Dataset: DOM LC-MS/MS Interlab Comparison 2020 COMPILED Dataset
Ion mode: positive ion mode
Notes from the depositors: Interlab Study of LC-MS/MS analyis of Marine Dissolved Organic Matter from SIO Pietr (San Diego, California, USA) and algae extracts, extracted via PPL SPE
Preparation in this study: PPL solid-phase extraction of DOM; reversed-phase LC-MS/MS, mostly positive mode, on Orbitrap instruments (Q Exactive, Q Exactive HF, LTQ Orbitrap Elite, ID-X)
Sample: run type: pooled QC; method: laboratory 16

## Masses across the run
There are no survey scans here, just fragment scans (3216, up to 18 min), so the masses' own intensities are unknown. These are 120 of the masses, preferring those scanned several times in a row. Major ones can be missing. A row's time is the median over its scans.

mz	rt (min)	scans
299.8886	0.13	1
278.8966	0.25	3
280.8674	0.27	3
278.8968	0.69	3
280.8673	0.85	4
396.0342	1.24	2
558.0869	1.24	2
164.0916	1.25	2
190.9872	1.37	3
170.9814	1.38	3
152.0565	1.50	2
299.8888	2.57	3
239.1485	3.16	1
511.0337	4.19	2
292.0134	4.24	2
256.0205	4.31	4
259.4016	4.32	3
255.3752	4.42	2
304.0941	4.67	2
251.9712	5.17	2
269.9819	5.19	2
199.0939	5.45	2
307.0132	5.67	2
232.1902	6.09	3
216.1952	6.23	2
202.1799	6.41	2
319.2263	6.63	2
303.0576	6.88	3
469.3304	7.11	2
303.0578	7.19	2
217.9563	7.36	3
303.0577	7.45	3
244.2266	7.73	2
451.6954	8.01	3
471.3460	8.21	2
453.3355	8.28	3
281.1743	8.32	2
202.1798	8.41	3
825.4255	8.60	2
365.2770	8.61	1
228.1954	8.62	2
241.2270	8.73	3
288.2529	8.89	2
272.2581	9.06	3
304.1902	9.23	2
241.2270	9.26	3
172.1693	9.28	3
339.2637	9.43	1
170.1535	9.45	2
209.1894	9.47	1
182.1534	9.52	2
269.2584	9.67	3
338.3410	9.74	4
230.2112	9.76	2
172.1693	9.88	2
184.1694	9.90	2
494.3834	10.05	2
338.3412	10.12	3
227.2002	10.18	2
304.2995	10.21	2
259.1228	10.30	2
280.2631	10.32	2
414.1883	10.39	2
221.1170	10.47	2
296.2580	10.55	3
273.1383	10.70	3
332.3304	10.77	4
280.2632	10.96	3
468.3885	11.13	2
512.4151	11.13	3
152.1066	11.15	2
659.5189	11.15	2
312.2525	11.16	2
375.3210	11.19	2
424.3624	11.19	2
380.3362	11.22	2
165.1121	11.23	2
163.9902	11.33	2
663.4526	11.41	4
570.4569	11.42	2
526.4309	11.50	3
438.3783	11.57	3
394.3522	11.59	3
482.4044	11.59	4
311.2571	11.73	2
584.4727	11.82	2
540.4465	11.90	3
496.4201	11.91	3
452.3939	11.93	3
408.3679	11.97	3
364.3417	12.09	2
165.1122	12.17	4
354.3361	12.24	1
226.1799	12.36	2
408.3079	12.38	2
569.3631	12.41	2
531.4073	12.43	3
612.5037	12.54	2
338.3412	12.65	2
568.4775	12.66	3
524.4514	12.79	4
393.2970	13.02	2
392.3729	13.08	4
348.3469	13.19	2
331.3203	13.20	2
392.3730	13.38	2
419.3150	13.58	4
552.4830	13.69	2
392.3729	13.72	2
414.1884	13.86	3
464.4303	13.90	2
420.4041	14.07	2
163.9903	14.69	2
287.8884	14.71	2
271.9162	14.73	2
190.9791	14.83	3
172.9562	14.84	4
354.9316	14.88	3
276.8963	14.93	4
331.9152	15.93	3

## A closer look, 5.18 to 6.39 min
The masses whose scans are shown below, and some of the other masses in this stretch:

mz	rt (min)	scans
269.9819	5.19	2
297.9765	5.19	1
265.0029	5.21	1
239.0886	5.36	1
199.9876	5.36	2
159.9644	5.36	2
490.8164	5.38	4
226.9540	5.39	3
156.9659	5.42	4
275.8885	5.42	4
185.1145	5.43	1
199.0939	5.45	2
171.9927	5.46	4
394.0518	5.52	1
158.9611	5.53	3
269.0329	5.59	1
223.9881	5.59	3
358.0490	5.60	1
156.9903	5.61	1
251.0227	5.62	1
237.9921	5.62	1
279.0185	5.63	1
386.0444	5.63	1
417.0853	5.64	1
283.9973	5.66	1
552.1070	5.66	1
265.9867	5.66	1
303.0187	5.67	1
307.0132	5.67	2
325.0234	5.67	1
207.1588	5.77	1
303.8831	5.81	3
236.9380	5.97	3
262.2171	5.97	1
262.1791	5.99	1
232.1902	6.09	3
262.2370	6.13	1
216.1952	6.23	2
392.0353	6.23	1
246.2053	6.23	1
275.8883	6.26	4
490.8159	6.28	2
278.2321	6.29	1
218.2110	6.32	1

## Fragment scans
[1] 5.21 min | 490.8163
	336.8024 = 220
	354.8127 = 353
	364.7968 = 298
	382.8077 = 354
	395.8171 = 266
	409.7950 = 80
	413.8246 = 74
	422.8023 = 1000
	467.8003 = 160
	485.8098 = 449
Reads as inorganic or metal-containing ion. Confidence 0.80.

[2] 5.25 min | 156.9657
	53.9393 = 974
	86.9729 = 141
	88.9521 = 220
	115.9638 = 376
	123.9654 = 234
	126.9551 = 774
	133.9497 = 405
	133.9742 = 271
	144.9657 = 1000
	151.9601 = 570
Reads as inorganic or metal-containing ion. Confidence 0.80.

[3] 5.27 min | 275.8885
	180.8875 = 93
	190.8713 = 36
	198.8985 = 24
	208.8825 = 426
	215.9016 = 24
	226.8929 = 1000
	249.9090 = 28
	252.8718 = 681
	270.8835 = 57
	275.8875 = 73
Reads as inorganic or metal-containing ion. Confidence 0.80.

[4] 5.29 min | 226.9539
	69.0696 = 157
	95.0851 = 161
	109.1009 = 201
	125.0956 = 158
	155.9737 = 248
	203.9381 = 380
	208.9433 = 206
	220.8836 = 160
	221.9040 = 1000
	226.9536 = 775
Neutral losses: H2O to 208.9433.

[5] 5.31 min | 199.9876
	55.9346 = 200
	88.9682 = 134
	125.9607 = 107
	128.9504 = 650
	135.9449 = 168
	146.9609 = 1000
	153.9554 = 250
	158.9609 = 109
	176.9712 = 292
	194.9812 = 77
Reads as inorganic or metal-containing ion. Confidence 0.80.

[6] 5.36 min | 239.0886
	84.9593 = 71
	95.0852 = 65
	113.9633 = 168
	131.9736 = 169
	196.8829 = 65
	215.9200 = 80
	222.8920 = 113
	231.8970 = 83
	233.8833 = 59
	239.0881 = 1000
Unknown.

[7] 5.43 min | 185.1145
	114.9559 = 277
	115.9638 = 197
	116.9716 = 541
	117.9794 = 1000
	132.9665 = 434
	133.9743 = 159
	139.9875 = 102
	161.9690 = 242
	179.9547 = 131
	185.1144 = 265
Reads as inorganic or metal-containing ion. Confidence 0.80.

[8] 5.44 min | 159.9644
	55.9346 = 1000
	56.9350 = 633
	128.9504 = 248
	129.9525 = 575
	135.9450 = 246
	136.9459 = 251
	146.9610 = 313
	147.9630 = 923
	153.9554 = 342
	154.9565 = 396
Reads as inorganic or metal-containing ion. Confidence 0.80.

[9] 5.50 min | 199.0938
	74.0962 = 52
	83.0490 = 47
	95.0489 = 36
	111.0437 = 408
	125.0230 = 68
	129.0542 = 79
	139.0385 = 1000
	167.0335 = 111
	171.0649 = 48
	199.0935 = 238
Tentative composition C8H16NaO4+. This ion alone may not settle the call. Some main peaks are unassigned, so the spectrum may be mixed.

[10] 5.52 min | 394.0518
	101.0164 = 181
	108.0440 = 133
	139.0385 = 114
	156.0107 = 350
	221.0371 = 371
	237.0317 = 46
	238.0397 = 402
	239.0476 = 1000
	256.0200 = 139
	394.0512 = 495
Best formula C16H15N3O5S2 as [M+H]+; not identified further.
Peak assignments: 101.0164 C3H5N2S+; 108.0440 C6H6NO+; 139.0385 C7H7O3+; 156.0107 C6H6NO2S+; 221.0371 C10H9N2O2S+; 237.0317 C10H9N2O3S+; 238.0397 C10H10N2O3S+•; 239.0476 C10H11N2O3S+; 256.0200 C9H10N3O2S2+; 394.0512 C16H16N3O5S2+ precursor

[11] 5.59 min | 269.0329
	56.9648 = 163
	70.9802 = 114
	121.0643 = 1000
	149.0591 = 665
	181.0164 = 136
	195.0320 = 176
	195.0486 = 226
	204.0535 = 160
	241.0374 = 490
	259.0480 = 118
Probably not a sample metabolite as such: calcium adduct ion, CaC10H13O6+. Confidence 0.60.

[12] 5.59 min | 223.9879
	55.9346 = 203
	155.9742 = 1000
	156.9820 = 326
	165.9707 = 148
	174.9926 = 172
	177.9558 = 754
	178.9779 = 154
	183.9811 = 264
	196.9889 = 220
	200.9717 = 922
Reads as inorganic or metal-containing ion. Confidence 0.80.

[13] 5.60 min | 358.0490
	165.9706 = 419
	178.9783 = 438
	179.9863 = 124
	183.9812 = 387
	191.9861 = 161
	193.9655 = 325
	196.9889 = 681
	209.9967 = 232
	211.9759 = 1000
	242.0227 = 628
Probably not a sample metabolite as such: iron adduct ion, FeC17H18O5+. Confidence 0.91.

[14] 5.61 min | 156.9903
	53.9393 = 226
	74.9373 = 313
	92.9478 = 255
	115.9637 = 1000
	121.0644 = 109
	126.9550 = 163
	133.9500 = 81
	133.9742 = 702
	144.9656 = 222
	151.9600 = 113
Reads as inorganic or metal-containing ion. Confidence 0.80.

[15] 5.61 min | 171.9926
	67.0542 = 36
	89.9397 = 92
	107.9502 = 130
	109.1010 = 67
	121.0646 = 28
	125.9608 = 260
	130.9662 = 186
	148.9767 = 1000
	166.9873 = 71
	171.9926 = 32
Reads as inorganic or metal-containing ion. Confidence 0.80.

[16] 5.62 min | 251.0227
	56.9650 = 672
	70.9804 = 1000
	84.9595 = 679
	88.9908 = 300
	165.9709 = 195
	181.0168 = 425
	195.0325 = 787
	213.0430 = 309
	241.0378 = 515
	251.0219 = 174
Probably not a sample metabolite as such: calcium adduct ion, CaC10H11O5+. Confidence 0.75.

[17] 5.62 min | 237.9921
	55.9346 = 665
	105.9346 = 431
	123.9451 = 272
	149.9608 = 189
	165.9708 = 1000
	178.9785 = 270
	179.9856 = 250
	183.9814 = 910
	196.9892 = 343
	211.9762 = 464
Reads as inorganic or metal-containing ion. Confidence 0.80.

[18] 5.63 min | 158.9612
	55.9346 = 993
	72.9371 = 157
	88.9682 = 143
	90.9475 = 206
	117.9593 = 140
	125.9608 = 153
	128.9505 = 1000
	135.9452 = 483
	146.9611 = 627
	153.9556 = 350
Reads as inorganic or metal-containing ion. Confidence 0.80.

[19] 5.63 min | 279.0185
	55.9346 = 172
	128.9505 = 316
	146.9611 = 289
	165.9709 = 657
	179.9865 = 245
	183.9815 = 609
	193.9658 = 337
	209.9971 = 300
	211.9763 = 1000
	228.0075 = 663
Reads as inorganic or metal-containing ion. Confidence 0.80.

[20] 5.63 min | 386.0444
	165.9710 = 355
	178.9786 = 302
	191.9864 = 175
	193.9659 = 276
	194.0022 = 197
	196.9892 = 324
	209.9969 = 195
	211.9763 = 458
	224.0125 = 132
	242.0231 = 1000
Probably not a sample metabolite as such: iron adduct ion, FeC18H18O6+. Confidence 0.75.

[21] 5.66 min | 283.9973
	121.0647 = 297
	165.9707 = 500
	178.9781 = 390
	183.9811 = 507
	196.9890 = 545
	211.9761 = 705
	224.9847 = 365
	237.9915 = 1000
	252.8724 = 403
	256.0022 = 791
Reads as inorganic or metal-containing ion. Confidence 0.80.

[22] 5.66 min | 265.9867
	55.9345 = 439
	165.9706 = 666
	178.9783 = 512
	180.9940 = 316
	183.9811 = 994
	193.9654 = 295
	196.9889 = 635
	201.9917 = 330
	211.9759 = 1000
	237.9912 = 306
Reads as inorganic or metal-containing ion. Confidence 0.65.

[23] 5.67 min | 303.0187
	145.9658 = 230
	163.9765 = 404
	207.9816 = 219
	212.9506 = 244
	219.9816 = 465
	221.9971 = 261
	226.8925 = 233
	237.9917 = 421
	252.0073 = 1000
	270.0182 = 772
No annotation.

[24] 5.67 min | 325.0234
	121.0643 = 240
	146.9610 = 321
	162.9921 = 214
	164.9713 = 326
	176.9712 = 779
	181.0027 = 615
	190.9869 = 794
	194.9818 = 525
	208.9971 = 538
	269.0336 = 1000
Tentative formulas, best first: C11H9N4O6S+ 0.51. The first would be C11H8N4O6S as [M+H]+. If C11H9N4O6S+: fragments: 269.0336 C9H9N4O4S+, 121.0643 C8H9O+.

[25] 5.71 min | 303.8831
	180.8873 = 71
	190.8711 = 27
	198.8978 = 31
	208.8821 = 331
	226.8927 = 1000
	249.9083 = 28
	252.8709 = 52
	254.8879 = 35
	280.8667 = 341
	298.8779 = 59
Reads as inorganic or metal-containing ion. Confidence 0.80.

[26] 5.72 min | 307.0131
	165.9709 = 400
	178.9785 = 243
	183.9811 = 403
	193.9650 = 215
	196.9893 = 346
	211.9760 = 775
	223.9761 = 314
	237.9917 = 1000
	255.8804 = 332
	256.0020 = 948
Reads as inorganic or metal-containing ion. Confidence 0.80.

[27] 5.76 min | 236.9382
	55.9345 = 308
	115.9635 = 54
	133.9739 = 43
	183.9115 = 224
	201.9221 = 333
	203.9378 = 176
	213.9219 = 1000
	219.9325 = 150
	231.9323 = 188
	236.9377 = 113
Reads as inorganic or metal-containing ion. Confidence 0.80.

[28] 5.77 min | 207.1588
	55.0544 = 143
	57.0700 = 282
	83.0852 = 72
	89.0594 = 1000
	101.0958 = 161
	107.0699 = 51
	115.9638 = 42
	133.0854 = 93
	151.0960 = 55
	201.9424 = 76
Triethylene glycol monobutyl ether, CCCCOCCOCCOCCO; C10H22O4, [M+H]+. No standard was run. Confidence 0.90. Likely class: Organooxygen compounds.
Peak assignments: 55.0544 C4H7+; 57.0700 C4H9+ from *CCCC; 83.0852 C6H11+; 89.0594 C4H9O2+ from *CCOCCO; 101.0958 C6H13O+ from *CCOCCCC; 107.0699 C4H11O3+ from *OCCOCCO; 133.0854 C6H13O3+ from *CCOCCOCCO; 151.0960 C6H15O4+ from *OCCOCCOCCO
Possible structures for C10H22O4 [M+H]+ (probability): 90% Triethylene glycol monobutyl ether, CCCCOCCOCCOCCO; 10% other

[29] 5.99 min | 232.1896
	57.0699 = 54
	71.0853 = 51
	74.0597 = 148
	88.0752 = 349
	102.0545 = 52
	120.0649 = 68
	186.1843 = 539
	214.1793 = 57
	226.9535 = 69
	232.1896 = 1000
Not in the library, but it fragments like a known compound (CCCCCCCCNC(CO)C(=O)O) offset by +14.0157 = +CH2. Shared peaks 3, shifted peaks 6. Likely C12H25NO3, observed as [M+H]+. Treat the relationship as a lead only.
Peak assignments: 57.0699 C4H9+; 71.0853 C5H11+; 74.0597 C3H8NO+; 88.0752 C4H10NO+; 102.0545 C4H8NO2+; 120.0649 C4H10NO3+; 186.1843 C11H24NO+ loss of CH2O2; 214.1793 C12H24NO2+ loss of H2O; 232.1896 C12H26NO3+ precursor

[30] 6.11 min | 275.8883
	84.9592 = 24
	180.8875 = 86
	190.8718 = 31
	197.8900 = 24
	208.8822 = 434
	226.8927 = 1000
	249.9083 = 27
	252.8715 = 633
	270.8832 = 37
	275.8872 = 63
Reads as inorganic or metal-containing ion. Confidence 0.80.

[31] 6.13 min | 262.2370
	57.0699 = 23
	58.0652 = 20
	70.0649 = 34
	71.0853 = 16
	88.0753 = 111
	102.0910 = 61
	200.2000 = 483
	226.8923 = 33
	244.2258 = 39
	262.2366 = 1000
Likely 2-[2-(2-hydroxyethoxy)ethyl-octylamino]ethanol, CCCCCCCCN(CCO)CCOCCO (C14H31NO3, [M+H]+). Confidence 0.70.
Peak assignments: 57.0699 C4H9+ from *CCCC; 58.0652 C3H8N+; 70.0649 C4H8N+; 88.0753 C4H10NO+; 102.0910 C5H12NO+; 200.2000 C12H26NO+ from *CCN(CCO)CCCCCCCC; 244.2258 C14H30NO2+ loss of H2O; 262.2366 C14H32NO3+ precursor
Possible structures for C14H31NO3 [M+H]+ (probability): 70% 2-[2-(2-hydroxyethoxy)ethyl-octylamino]ethanol, CCCCCCCCN(CCO)CCOCCO; 30% other

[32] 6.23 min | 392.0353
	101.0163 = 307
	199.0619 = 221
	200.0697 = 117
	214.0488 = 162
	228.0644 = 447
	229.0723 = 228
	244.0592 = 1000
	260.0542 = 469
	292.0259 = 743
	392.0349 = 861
Ion C16H14N3O5S2+, likely [M+H]+ of C16H13N3O5S2; structure open. Confidence 0.95.
Peak assignments: 101.0163 C3H5N2S+; 228.0644 C13H10NO3+; 229.0723 C13H11NO3+•; 244.0592 C13H10NO4+; 260.0542 C13H10NO5+; 292.0259 C13H10NO5S+; 392.0349 C16H14N3O5S2+ precursor

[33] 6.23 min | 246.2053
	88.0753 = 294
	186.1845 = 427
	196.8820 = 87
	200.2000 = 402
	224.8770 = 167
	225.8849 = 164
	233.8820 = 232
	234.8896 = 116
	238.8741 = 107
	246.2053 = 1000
Neutral losses: CH2O2 to 200.2000, C2H4O2 to 186.1845. Tentative formulas, best first: C13H28NO3+ 0.33.

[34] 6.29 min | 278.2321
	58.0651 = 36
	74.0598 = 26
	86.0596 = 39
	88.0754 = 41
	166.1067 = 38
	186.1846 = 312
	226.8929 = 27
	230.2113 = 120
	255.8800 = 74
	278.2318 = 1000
Ion C14H32NO4+, likely [M+H]+ of C14H31NO4; structure open. Confidence 0.90. Likely class: Organonitrogen compounds.
Peak assignments: 58.0651 C3H8N+; 74.0598 C3H8NO+; 86.0596 C4H8NO+; 88.0754 C4H10NO+; 166.1067 C6H16NO4+; 186.1846 C11H24NO+ loss of C3H8O3; 230.2113 C13H28NO2+ loss of CH4O2; 278.2318 C14H32NO4+ precursor
Possible structures for C14H31NO4 [M+H]+ (probability): 18% CCCCCCCC[N+]([O-])(CCO)CCOCCO (in silico); 4% 3-[2,3-dihydroxypropyl(octyl)amino]propane-1,2-diol, CCCCCCCCN(CC(O)CO)CC(O)CO; 78% other

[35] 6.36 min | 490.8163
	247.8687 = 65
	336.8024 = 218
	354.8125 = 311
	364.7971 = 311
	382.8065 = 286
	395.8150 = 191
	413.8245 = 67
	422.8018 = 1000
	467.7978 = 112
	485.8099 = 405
Reads as inorganic or metal-containing ion. Confidence 0.80.

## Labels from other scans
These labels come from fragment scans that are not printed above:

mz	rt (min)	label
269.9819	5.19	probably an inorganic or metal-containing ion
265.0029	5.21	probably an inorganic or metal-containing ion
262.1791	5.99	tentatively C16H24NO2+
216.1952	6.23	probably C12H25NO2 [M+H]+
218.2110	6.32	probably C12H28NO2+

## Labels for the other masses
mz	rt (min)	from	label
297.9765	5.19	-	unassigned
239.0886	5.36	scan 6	unassigned
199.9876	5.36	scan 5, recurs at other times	probably an inorganic or metal-containing ion (perhaps background, or a peak's tail)
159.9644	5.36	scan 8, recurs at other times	probably an inorganic or metal-containing ion (perhaps background, or a peak's tail)
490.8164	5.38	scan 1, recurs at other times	probably an inorganic or metal-containing ion (perhaps background, or a peak's tail)
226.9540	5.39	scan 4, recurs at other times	unassigned (perhaps background, or a peak's tail)
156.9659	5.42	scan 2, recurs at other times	probably an inorganic or metal-containing ion (perhaps background, or a peak's tail)
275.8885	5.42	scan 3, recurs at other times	probably an inorganic or metal-containing ion (perhaps background, or a peak's tail)
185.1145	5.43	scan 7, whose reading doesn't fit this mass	unassigned
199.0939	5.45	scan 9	tentatively C8H16NaO4+ (the spectrum may be mixed)
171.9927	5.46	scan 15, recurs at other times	probably an inorganic or metal-containing ion (perhaps background, or a peak's tail)
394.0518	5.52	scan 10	probably C16H15N3O5S2 [M+H]+
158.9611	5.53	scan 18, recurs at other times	probably an inorganic or metal-containing ion (perhaps background, or a peak's tail)
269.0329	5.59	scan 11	probably a calcium adduct ion
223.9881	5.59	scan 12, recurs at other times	probably an inorganic or metal-containing ion (perhaps background, or a peak's tail)
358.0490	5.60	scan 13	probably an iron adduct ion
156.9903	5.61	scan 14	probably an inorganic or metal-containing ion
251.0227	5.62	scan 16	probably a calcium adduct ion
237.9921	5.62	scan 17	probably an inorganic or metal-containing ion
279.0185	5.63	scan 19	probably an inorganic or metal-containing ion
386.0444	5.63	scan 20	probably an iron adduct ion
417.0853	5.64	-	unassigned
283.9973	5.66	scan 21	probably an inorganic or metal-containing ion
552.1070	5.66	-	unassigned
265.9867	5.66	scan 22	probably an inorganic or metal-containing ion
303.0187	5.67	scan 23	unassigned
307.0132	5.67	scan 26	probably an inorganic or metal-containing ion
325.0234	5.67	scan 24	unassigned
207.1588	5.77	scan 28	Triethylene glycol monobutyl ether, C10H22O4 [M+H]+, usually a lab contaminant
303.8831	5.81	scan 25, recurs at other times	probably an inorganic or metal-containing ion (perhaps background, or a peak's tail)
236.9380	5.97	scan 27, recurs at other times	probably an inorganic or metal-containing ion (perhaps background, or a peak's tail)
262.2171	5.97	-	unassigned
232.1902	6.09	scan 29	probably C12H25NO3 [M+H]+
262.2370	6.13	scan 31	likely 2-[2-(2-hydroxyethoxy)ethyl-octylamino]ethanol, C14H31NO3 [M+H]+, usually a lab contaminant
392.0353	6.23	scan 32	probably C16H13N3O5S2 [M+H]+
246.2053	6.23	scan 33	unassigned
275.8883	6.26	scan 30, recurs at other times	probably an inorganic or metal-containing ion (perhaps background, or a peak's tail)
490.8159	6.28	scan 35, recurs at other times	probably an inorganic or metal-containing ion (perhaps background, or a peak's tail)
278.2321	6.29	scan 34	probably C14H31NO4 [M+H]+